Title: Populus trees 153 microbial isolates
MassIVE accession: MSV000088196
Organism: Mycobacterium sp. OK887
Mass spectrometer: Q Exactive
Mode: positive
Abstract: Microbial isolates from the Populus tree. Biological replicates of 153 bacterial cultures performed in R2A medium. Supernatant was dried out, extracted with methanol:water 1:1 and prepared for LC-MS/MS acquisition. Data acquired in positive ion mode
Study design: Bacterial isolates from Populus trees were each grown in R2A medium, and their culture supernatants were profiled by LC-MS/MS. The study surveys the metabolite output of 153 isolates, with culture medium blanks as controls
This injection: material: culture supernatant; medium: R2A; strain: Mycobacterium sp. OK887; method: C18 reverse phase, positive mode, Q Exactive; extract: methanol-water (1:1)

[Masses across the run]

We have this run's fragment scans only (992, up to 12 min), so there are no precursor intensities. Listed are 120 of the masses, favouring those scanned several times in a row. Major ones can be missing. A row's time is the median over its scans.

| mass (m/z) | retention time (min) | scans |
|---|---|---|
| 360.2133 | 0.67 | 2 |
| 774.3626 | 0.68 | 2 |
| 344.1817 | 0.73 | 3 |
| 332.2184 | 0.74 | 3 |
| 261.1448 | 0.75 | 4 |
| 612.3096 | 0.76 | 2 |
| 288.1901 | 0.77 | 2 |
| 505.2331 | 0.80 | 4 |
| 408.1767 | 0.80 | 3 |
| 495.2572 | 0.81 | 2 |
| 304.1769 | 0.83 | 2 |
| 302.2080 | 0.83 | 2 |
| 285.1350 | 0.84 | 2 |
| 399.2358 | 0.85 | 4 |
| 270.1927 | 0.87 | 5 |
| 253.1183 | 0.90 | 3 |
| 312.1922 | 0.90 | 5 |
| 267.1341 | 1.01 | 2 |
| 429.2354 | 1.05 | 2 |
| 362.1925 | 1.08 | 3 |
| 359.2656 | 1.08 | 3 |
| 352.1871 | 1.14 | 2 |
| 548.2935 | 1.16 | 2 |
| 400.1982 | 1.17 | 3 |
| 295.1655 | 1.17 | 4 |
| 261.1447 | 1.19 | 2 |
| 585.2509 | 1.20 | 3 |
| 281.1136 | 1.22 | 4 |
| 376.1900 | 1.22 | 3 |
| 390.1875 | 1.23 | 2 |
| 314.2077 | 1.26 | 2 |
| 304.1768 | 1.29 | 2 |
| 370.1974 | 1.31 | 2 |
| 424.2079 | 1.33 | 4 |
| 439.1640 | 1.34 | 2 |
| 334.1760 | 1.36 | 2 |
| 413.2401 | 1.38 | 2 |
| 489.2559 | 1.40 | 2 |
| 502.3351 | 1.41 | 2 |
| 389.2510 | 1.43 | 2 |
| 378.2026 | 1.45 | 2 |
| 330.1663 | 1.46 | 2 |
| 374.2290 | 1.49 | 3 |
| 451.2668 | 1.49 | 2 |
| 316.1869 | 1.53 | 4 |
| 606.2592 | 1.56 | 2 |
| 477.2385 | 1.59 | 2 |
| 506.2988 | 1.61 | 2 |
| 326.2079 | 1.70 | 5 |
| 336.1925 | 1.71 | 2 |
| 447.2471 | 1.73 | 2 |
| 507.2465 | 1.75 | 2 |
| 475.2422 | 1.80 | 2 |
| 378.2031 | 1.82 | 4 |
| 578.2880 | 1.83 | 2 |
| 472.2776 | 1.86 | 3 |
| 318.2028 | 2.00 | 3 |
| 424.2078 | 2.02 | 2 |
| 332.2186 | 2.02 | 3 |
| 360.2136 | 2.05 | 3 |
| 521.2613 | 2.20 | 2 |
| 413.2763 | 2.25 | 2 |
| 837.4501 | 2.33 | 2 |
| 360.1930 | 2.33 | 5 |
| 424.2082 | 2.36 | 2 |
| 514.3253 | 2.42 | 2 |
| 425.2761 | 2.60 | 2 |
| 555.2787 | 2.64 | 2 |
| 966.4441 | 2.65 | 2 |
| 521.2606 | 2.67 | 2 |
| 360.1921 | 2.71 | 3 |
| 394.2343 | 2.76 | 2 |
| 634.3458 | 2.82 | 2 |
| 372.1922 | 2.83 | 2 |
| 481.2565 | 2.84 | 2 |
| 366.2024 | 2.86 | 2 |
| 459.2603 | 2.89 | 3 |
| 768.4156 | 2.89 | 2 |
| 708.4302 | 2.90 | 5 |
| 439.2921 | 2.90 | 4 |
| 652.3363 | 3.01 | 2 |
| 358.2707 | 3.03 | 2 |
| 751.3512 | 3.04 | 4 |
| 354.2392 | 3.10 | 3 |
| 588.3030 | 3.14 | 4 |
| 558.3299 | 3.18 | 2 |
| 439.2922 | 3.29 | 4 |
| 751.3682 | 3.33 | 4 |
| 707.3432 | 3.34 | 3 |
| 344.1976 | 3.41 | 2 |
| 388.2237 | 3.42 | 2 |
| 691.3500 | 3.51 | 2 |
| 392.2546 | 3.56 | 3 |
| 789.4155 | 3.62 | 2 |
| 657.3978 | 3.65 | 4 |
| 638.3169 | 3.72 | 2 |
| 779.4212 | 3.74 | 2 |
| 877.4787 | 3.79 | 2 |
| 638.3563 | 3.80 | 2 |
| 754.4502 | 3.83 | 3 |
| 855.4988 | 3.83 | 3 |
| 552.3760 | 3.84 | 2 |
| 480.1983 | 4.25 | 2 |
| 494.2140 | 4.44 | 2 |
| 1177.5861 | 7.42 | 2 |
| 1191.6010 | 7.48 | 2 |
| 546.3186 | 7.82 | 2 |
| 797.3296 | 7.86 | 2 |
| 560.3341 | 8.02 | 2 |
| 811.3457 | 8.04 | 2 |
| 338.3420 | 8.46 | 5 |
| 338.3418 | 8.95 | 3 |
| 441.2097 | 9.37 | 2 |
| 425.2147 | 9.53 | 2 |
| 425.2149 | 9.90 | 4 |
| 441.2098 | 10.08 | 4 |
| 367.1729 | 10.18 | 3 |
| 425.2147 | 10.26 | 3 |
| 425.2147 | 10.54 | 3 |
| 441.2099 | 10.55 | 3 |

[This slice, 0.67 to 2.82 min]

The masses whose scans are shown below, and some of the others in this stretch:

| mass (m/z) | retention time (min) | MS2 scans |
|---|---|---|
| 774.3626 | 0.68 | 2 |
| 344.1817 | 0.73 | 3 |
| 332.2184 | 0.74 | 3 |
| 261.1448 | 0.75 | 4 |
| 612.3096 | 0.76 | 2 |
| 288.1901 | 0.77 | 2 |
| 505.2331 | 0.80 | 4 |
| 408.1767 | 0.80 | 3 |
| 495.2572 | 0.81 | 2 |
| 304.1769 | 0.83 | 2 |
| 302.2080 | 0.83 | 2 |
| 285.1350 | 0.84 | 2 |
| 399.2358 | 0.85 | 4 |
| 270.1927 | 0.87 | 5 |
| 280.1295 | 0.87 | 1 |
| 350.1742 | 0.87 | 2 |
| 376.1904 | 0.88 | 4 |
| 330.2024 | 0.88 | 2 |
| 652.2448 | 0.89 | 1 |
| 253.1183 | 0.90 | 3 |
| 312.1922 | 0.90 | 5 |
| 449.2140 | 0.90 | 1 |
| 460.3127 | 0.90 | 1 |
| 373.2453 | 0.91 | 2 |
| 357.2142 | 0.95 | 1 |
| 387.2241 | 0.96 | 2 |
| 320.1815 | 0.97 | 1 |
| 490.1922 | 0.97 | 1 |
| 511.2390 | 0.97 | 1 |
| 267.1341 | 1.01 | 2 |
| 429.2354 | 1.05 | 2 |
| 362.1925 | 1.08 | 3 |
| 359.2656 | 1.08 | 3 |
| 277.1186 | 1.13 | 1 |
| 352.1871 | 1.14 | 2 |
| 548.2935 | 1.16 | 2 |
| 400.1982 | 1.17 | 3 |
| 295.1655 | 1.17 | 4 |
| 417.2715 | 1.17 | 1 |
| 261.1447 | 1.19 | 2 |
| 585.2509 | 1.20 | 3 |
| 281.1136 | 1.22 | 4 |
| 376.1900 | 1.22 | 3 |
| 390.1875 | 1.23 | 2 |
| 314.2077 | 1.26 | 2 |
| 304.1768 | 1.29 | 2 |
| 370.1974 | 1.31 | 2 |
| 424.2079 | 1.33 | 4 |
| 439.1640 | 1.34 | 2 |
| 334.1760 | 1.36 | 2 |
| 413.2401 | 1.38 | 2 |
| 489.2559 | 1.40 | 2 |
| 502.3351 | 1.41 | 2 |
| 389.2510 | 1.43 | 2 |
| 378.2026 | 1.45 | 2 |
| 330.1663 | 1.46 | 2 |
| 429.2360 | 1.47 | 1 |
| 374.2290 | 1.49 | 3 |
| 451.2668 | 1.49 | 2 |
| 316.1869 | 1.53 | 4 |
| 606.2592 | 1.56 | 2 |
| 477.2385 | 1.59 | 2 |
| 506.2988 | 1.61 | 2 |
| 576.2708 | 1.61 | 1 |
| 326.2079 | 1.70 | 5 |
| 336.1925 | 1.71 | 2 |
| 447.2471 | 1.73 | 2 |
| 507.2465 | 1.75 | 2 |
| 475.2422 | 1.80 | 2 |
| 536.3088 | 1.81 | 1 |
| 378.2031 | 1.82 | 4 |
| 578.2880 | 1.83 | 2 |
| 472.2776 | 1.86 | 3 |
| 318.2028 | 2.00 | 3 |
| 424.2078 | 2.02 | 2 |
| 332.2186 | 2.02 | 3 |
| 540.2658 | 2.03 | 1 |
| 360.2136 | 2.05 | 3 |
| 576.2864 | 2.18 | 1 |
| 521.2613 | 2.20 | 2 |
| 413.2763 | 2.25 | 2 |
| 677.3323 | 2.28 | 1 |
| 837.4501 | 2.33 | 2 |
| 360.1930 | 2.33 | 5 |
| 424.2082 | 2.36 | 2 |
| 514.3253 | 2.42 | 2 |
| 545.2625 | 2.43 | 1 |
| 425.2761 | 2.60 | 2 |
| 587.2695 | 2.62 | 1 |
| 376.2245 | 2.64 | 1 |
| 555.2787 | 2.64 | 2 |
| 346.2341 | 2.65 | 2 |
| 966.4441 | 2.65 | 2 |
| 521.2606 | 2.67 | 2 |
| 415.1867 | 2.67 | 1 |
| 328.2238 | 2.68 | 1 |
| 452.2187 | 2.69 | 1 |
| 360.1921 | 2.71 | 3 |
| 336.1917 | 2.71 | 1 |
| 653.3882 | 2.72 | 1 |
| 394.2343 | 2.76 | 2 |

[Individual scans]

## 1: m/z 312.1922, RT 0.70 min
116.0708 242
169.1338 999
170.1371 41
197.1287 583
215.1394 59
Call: Tentatively Pro-Val-Pro, CC(C)C(NC(=O)C1CCCN1)C(=O)N1CCCC1C(=O)O or a related isomer (C15H25N3O4, [M+H]+). Estimated probability 0.52.
Possible structures for C15H25N3O4 [M+H]+ (probability): Pro-Val-Pro, CC(C)C(NC(=O)C1CCCN1)C(=O)N1CCCC1C(=O)O (0.42); Val-pro-pro, CC(C)C(N)C(=O)N1CCCC1C(=O)N1CCCC1C(=O)O (0.11); other (0.47)

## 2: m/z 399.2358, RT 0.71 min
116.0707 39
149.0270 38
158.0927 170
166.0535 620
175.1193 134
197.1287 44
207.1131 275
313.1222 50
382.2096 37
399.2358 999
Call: Ion C17H31N6O5+, likely [M+H]+ of C17H30N6O5; structure open. A better scan would help confirm this. Estimated probability 0.88.

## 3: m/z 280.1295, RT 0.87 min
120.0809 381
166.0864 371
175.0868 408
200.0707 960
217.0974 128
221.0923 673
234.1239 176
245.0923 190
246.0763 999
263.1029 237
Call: Level 2: asparaginyl-phenylalanine | C13H17N3O4 | [M+H]+ | NC(=O)CC(N)C(=O)NC(Cc1ccccc1)C(=O)O

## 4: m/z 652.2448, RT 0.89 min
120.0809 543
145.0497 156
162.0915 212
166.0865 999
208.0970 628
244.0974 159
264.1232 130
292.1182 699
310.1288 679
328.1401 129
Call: The ion is C27H42NO17+. Estimated probability 1.00.

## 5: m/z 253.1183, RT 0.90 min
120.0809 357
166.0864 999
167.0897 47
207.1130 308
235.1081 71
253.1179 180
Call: Formula C12H16N2O4, ion [M+H]+. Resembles Ser-phe (NC(CO)C(=O)NC(Cc1ccccc1)C(=O)O) but not peak for peak; possibly an isomer.

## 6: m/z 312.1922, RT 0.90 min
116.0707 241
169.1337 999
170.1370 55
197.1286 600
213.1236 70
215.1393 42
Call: Tentatively Pro-Val-Pro, CC(C)C(NC(=O)C1CCCN1)C(=O)N1CCCC1C(=O)O or a related isomer (C15H25N3O4, [M+H]+). Estimated probability 0.52.
Possible structures for C15H25N3O4 [M+H]+ (probability): Pro-Val-Pro, CC(C)C(NC(=O)C1CCCN1)C(=O)N1CCCC1C(=O)O (0.42); Val-pro-pro, CC(C)C(N)C(=O)N1CCCC1C(=O)N1CCCC1C(=O)O (0.11); other (0.47)

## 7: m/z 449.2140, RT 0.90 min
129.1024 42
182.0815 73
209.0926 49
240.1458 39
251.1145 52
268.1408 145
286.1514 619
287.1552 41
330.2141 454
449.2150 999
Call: Ion C20H29N6O6+, likely [M+H]+ of C20H28N6O6; structure open. Estimated probability 0.94.

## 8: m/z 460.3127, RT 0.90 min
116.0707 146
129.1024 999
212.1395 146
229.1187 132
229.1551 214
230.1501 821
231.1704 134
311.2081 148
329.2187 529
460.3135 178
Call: Ion C21H42N5O6+, likely [M+H]+ of C21H41N5O6; structure open. Estimated probability 0.99.

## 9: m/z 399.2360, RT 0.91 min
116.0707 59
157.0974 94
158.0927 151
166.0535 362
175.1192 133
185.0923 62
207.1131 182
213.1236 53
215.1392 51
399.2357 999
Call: Ion C17H31N6O5+, likely [M+H]+ of C17H30N6O5; structure open. A better scan would help confirm this. Estimated probability 0.86.

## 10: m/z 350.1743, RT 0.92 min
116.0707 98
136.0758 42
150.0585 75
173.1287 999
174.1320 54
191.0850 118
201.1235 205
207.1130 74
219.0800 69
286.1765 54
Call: Ion formula probably C14H28N3O5S+. Estimated probability 0.87. Likely class: Carboxylic acids and derivatives.

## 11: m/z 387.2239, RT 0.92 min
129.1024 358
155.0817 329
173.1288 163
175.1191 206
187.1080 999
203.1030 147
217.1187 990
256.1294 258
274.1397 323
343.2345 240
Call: Ion C17H31N4O6+, likely [M+H]+ of C17H30N4O6; structure open. Estimated probability 0.97.

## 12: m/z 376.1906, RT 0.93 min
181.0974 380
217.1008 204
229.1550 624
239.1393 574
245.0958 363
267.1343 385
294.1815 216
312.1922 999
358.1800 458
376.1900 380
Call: Precursor loses H2O to 358.1800. Ion C16H30N3O5S+, likely [M+H]+ of C16H29N3O5S; structure open. Estimated probability 0.88.

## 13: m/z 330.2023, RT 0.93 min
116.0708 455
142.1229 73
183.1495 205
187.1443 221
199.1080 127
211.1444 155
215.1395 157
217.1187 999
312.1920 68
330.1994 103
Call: Ion C15H28N3O5+, likely [M+H]+ of C15H27N3O5; structure open. Estimated probability 0.99.
Possible structures for C15H27N3O5 [M+H]+ (probability): Ile-Pro-Thr, CCC(C)C(N)C(=O)N1CCCC1C(=O)NC(C(=O)O)C(C)O (0.24); Leu-Pro-Thr, CC(C)CC(N)C(=O)N1CCCC1C(=O)NC(C(=O)O)C(C)O (0.08); other (0.68)

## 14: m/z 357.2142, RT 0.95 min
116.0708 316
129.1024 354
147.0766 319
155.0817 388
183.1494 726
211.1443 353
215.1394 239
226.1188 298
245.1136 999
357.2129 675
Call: Ion C16H29N4O5+, likely [M+H]+ of C16H28N4O5; structure open. Estimated probability 1.00.

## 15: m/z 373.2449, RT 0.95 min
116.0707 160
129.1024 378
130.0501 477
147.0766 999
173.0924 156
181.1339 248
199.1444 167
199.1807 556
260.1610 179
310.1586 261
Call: Ion C17H33N4O5+, likely [M+H]+ of C17H32N4O5; structure open. Estimated probability 0.96.

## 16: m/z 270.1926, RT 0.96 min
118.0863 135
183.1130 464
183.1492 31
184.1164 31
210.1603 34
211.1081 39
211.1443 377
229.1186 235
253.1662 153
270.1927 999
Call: Ion C12H24N5O2+, likely [M+H]+ of C12H23N5O2; structure open. Estimated probability 0.96.
Possible structures for C12H23N5O2 [M+H]+ (probability): cyclo(L-Leu-Arg), CC(C)CC1NC(=O)C(CCCNC(=N)N)NC1=O (0.50); CCC(C)C1NC(=O)C(CCCNC(=N)N)NC1=O (in silico) (0.06); other (0.44)

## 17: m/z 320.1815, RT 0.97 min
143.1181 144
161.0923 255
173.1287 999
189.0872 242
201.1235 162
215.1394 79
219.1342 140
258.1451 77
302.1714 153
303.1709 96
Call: Ion C13H26N3O6+, likely [M+H]+ of C13H25N3O6; structure open. Estimated probability 0.98.

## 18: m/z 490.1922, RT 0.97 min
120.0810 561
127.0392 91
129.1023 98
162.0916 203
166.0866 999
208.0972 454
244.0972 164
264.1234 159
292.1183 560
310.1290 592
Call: Ion C21H32NO12+, likely [M+H]+ of C21H31NO12; structure open. Estimated probability 0.99.
Possible structures for C21H31NO12 [M+H]+ (probability): O=C(O)C(Cc1ccccc1)NCC1(O)OCC(O)C(OC2OC(CO)C(O)C(O)C2O)C1O (0.09); O=C(O)C(Cc1ccccc1)NC1OC(CO)C(OC2OC(CO)C(O)C(O)C2O)C(O)C1O (0.03); other (0.88)

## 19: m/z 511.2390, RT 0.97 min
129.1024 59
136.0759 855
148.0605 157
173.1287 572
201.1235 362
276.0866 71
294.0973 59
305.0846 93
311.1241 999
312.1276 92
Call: Ion C23H35N4O9+, likely [M+H]+ of C23H34N4O9; structure open. Estimated probability 1.00.

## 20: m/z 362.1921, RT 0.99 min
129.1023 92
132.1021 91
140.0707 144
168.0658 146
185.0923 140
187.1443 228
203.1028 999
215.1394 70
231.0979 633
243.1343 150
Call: Ion C15H28N3O7+, likely [M+H]+ of C15H27N3O7; structure open. Estimated probability 0.99.

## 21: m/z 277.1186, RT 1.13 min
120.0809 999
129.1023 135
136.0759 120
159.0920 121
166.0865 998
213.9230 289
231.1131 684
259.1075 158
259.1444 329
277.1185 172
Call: The ion is C14H17N2O4+. Estimated probability 0.98.

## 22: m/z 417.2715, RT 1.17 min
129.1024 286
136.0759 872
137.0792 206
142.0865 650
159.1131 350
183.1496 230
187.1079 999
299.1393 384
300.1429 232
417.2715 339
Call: Low-mass fragments fit 159.1131 C7H15N2O2+, 142.0865 C7H12NO2+, 136.0759 C8H10NO+. Tentative formulas, best first: C19H37N4O6+ 0.11.

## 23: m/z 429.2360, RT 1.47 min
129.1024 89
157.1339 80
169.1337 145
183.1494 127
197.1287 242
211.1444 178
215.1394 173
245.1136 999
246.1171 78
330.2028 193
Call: Ion C19H33N4O7+, likely [M+H]+ of C19H32N4O7; structure open. Estimated probability 0.91.

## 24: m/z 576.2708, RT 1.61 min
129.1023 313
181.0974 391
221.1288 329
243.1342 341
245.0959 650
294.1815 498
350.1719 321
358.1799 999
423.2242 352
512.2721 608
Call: Ion C24H42N5O9S+, likely [M+H]+ of C24H41N5O9S; structure open. Estimated probability 0.98.

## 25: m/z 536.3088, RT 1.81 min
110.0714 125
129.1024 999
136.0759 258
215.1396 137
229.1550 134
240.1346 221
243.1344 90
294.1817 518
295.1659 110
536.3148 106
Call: Ion C26H42N5O7+, likely [M+H]+ of C26H41N5O7; structure open. A better scan would help confirm this. Estimated probability 0.91.

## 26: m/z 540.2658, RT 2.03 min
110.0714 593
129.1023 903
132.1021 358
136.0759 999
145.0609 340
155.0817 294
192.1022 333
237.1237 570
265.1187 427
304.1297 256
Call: Ion C24H38N5O9+, likely [M+H]+ of C24H37N5O9; structure open. Estimated probability 0.98.

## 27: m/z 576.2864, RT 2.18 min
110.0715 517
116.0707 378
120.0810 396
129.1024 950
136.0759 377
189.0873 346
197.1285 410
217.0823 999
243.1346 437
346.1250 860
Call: Low-mass fragments fit 136.0759 C8H10NO+, 116.0707 C5H10NO2+, 110.0715 C5H8N3+.

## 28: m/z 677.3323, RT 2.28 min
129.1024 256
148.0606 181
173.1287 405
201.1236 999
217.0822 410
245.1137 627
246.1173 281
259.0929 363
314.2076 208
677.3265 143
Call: Ion C28H49N6O13+, likely [M+H]+ of C28H48N6O13; structure open. Estimated probability 0.96.

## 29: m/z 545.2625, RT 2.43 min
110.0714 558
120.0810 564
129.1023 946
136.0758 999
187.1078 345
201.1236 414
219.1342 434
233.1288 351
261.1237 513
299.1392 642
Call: Low-mass fragments fit 136.0758 C8H10NO+, 110.0714 C5H8N3+.

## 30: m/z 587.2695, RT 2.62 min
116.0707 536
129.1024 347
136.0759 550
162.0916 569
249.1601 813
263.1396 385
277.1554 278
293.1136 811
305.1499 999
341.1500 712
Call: Ion C29H39N4O9+, likely [M+H]+ of C29H38N4O9; structure open. Estimated probability 0.95.

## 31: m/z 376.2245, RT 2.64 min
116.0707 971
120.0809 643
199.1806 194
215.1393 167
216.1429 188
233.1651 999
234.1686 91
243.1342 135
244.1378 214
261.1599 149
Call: Ion C20H30N3O4+, likely [M+H]+ of C20H29N3O4; structure open. Estimated probability 0.95.
Possible structures for C20H29N3O4 [M+H]+ (probability): Phe-Ile-Pro, CCC(C)C(NC(=O)C(N)Cc1ccccc1)C(=O)N1CCCC1C(=O)O (0.09); Phe-Leu-Pro, CC(C)CC(NC(=O)C(N)Cc1ccccc1)C(=O)N1CCCC1C(=O)O (0.06); other (0.85)

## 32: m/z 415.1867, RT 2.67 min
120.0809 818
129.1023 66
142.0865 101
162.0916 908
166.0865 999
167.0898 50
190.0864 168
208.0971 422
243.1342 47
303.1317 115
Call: The ion is C22H27N2O6+. Estimated probability 0.98.

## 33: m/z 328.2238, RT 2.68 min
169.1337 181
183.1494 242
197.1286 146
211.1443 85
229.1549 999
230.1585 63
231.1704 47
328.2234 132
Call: Ion C16H30N3O4+, likely [M+H]+ of C16H29N3O4; structure open. Estimated probability 1.00.
Possible structures for C16H29N3O4 [M+H]+ (probability): Diprotin B, CC(C)CC(NC(=O)C1CCCN1C(=O)C(N)C(C)C)C(=O)O (0.19); CCC(C)C(NC(=O)C1CCCN1C(=O)C(N)C(C)C)C(=O)O (0.09); other (0.72)

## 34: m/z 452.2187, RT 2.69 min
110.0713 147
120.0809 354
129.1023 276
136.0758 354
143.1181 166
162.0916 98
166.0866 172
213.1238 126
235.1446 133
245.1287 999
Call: Low-mass fragments fit 143.1181 C7H15N2O+, 136.0758 C8H10NO+, 110.0713 C5H8N3+. Tentative formulas, best first: C25H30N3O5+ 0.57. Top candidate: [M+H]+ of C25H29N3O5.

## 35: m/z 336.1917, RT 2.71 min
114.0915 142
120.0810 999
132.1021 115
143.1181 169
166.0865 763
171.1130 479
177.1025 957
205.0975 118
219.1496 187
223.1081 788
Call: Tentatively Phe-Gly-Leu, CC(C)CC(NC(=O)CNC(=O)C(N)Cc1ccccc1)C(=O)O or a related isomer (C17H25N3O4, [M+H]+). Estimated probability 0.51.

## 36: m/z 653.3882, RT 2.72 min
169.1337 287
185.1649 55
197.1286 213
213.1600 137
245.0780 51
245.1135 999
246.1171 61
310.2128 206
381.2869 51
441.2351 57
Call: Tentatively CC(C)CC(NC(=O)C(N)C(C)C)C(=O)N1CCCC1C(=O)NC(C(=O)N1CCCC1C(=O)NC(CCC(=O)O)C(=O)O)C(C)C or a related isomer (C31H52N6O9, [M+H]+). Estimated probability 0.57.

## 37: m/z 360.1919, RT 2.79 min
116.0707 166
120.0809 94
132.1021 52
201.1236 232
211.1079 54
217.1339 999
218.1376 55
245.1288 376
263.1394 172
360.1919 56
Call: Tentatively Pro-Phe-Pro, O=C(NC(Cc1ccccc1)C(=O)N1CCCC1C(=O)O)C1CCCN1 or a related isomer (C19H25N3O4, [M+H]+). Estimated probability 0.51. Likely class: Polypeptides.
Possible structures for C19H25N3O4 [M+H]+ (probability): Pro-Phe-Pro, O=C(NC(Cc1ccccc1)C(=O)N1CCCC1C(=O)O)C1CCCN1 (0.28); Phe-Pro-Pro, NC(Cc1ccccc1)C(=O)N1CCCC1C(=O)N1CCCC1C(=O)O (0.22); other (0.50)

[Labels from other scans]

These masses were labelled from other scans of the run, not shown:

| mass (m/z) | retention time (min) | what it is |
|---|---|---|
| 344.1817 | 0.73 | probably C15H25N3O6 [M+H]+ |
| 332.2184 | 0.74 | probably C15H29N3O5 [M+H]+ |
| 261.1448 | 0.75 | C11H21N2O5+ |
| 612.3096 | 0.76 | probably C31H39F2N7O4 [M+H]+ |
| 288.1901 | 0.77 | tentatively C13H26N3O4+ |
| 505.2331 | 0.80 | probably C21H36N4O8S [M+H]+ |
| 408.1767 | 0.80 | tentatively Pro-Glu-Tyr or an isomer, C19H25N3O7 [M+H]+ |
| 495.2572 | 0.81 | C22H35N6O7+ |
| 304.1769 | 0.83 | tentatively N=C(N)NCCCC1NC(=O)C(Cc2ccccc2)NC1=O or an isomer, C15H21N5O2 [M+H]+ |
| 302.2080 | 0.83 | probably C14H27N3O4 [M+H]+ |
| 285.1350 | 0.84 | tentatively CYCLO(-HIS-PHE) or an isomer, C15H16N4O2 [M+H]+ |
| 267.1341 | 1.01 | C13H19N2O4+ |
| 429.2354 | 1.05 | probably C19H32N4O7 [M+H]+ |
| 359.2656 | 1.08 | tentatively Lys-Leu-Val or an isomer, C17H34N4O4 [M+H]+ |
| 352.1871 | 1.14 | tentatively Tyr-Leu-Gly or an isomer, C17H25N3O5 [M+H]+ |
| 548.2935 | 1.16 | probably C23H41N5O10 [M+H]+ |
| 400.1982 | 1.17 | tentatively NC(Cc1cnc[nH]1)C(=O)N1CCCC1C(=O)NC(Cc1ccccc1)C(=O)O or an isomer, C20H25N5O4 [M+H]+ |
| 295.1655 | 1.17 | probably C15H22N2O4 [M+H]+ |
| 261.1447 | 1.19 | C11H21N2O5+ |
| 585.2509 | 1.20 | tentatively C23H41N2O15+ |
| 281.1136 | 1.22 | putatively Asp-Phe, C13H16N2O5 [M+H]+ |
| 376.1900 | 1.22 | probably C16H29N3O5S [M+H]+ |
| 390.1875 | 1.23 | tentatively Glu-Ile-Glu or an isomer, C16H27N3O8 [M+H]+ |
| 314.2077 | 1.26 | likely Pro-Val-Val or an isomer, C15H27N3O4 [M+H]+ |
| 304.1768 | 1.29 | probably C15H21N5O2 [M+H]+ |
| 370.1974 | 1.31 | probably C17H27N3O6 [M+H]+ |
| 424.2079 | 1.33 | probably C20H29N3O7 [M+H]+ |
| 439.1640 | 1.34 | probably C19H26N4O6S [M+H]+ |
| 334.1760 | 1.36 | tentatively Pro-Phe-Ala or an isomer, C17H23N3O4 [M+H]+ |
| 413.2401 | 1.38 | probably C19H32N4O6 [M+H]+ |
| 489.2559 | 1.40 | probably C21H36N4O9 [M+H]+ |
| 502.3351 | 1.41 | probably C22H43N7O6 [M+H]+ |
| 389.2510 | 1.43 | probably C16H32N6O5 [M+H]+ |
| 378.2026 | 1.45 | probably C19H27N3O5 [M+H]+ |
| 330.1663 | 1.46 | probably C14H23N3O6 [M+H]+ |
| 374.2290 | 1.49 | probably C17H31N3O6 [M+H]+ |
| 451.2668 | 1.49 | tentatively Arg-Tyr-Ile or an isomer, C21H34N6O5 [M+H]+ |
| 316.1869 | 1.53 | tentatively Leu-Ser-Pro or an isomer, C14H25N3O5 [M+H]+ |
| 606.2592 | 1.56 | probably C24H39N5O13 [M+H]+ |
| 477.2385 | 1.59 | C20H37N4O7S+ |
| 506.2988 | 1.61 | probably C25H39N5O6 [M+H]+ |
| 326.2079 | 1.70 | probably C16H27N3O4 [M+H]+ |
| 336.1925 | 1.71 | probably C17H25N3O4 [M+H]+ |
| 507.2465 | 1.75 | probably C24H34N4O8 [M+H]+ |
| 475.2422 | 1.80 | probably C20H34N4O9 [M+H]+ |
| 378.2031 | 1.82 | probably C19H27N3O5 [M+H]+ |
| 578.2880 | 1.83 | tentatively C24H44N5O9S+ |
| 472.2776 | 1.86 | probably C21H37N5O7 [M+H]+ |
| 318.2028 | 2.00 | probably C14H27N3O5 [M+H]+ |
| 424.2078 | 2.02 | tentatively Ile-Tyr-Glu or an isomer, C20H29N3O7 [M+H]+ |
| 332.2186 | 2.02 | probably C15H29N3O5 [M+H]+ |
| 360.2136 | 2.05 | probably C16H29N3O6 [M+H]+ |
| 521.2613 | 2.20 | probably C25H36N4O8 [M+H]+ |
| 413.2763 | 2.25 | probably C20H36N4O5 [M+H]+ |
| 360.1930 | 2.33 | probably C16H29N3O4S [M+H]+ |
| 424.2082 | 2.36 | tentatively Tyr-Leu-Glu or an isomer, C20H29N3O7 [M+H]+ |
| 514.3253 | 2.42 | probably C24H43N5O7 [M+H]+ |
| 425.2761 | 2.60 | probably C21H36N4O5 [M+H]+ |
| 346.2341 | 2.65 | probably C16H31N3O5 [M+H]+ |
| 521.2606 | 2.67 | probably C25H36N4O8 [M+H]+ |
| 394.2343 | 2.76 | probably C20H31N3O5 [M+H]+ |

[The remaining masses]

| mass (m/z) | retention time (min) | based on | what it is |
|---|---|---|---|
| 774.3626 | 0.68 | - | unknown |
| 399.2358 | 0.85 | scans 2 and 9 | probably C17H30N6O5 [M+H]+ |
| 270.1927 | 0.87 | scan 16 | probably C12H23N5O2 [M+H]+ |
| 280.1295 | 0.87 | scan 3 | putatively asparaginyl-phenylalanine, C13H17N3O4 [M+H]+ |
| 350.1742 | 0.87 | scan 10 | tentatively C14H28N3O5S+ |
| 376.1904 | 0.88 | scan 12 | probably C16H29N3O5S [M+H]+ |
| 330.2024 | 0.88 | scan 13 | probably C15H27N3O5 [M+H]+ |
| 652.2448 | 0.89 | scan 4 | C27H42NO17+ |
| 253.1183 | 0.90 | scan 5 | tentatively Ser-phe or an isomer, C12H16N2O4 [M+H]+ |
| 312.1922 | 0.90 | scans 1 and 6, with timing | tentatively Pro-Val-Pro or an isomer, C15H25N3O4 [M+H]+, though it may just be [M+H-H2O]+ of the molecule that gives 330.2024 (C15H27N3O5) |
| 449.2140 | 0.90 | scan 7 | probably C20H28N6O6 [M+H]+ |
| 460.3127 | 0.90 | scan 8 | probably C21H41N5O6 [M+H]+ |
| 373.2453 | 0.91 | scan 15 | probably C17H32N4O5 [M+H]+ |
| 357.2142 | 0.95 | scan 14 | probably C16H28N4O5 [M+H]+ |
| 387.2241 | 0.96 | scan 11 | probably C17H30N4O6 [M+H]+ |
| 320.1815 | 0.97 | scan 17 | probably C13H25N3O6 [M+H]+ |
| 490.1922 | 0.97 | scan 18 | probably C21H31NO12 [M+H]+ |
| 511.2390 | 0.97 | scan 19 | probably C23H34N4O9 [M+H]+ |
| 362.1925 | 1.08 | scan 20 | probably C15H27N3O7 [M+H]+ |
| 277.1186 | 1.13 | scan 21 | C14H17N2O4+ |
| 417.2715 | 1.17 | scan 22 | unknown |
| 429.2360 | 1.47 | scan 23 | probably C19H32N4O7 [M+H]+ |
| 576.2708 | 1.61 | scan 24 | probably C24H41N5O9S [M+H]+ |
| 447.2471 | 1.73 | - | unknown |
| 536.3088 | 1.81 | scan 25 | probably C26H41N5O7 [M+H]+ |
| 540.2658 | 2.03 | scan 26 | probably C24H37N5O9 [M+H]+ |
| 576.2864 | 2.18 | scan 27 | unknown |
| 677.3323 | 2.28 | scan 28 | probably C28H48N6O13 [M+H]+ |
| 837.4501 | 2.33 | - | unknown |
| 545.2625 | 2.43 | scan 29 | unknown |
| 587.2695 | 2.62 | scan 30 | probably C29H38N4O9 [M+H]+ |
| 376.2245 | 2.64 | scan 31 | probably C20H29N3O4 [M+H]+ |
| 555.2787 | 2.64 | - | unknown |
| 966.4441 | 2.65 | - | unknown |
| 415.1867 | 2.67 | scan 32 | C22H27N2O6+ |
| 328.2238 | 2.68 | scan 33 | probably C16H29N3O4 [M+H]+ |
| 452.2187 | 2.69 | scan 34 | unknown |
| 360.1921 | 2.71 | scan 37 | tentatively Pro-Phe-Pro or an isomer, C19H25N3O4 [M+H]+ |
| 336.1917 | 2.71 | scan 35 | tentatively Phe-Gly-Leu or an isomer, C17H25N3O4 [M+H]+ |
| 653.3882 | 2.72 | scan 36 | tentatively CC(C)CC(NC(=O)C(N)C(C)C)C(=O)N1CCCC1C(=O)NC(C(=O)N1CCCC1C(=O)NC(CCC(=O)O)C(=O)O)C(C)C or an isomer, C31H52N6O9 [M+H]+ |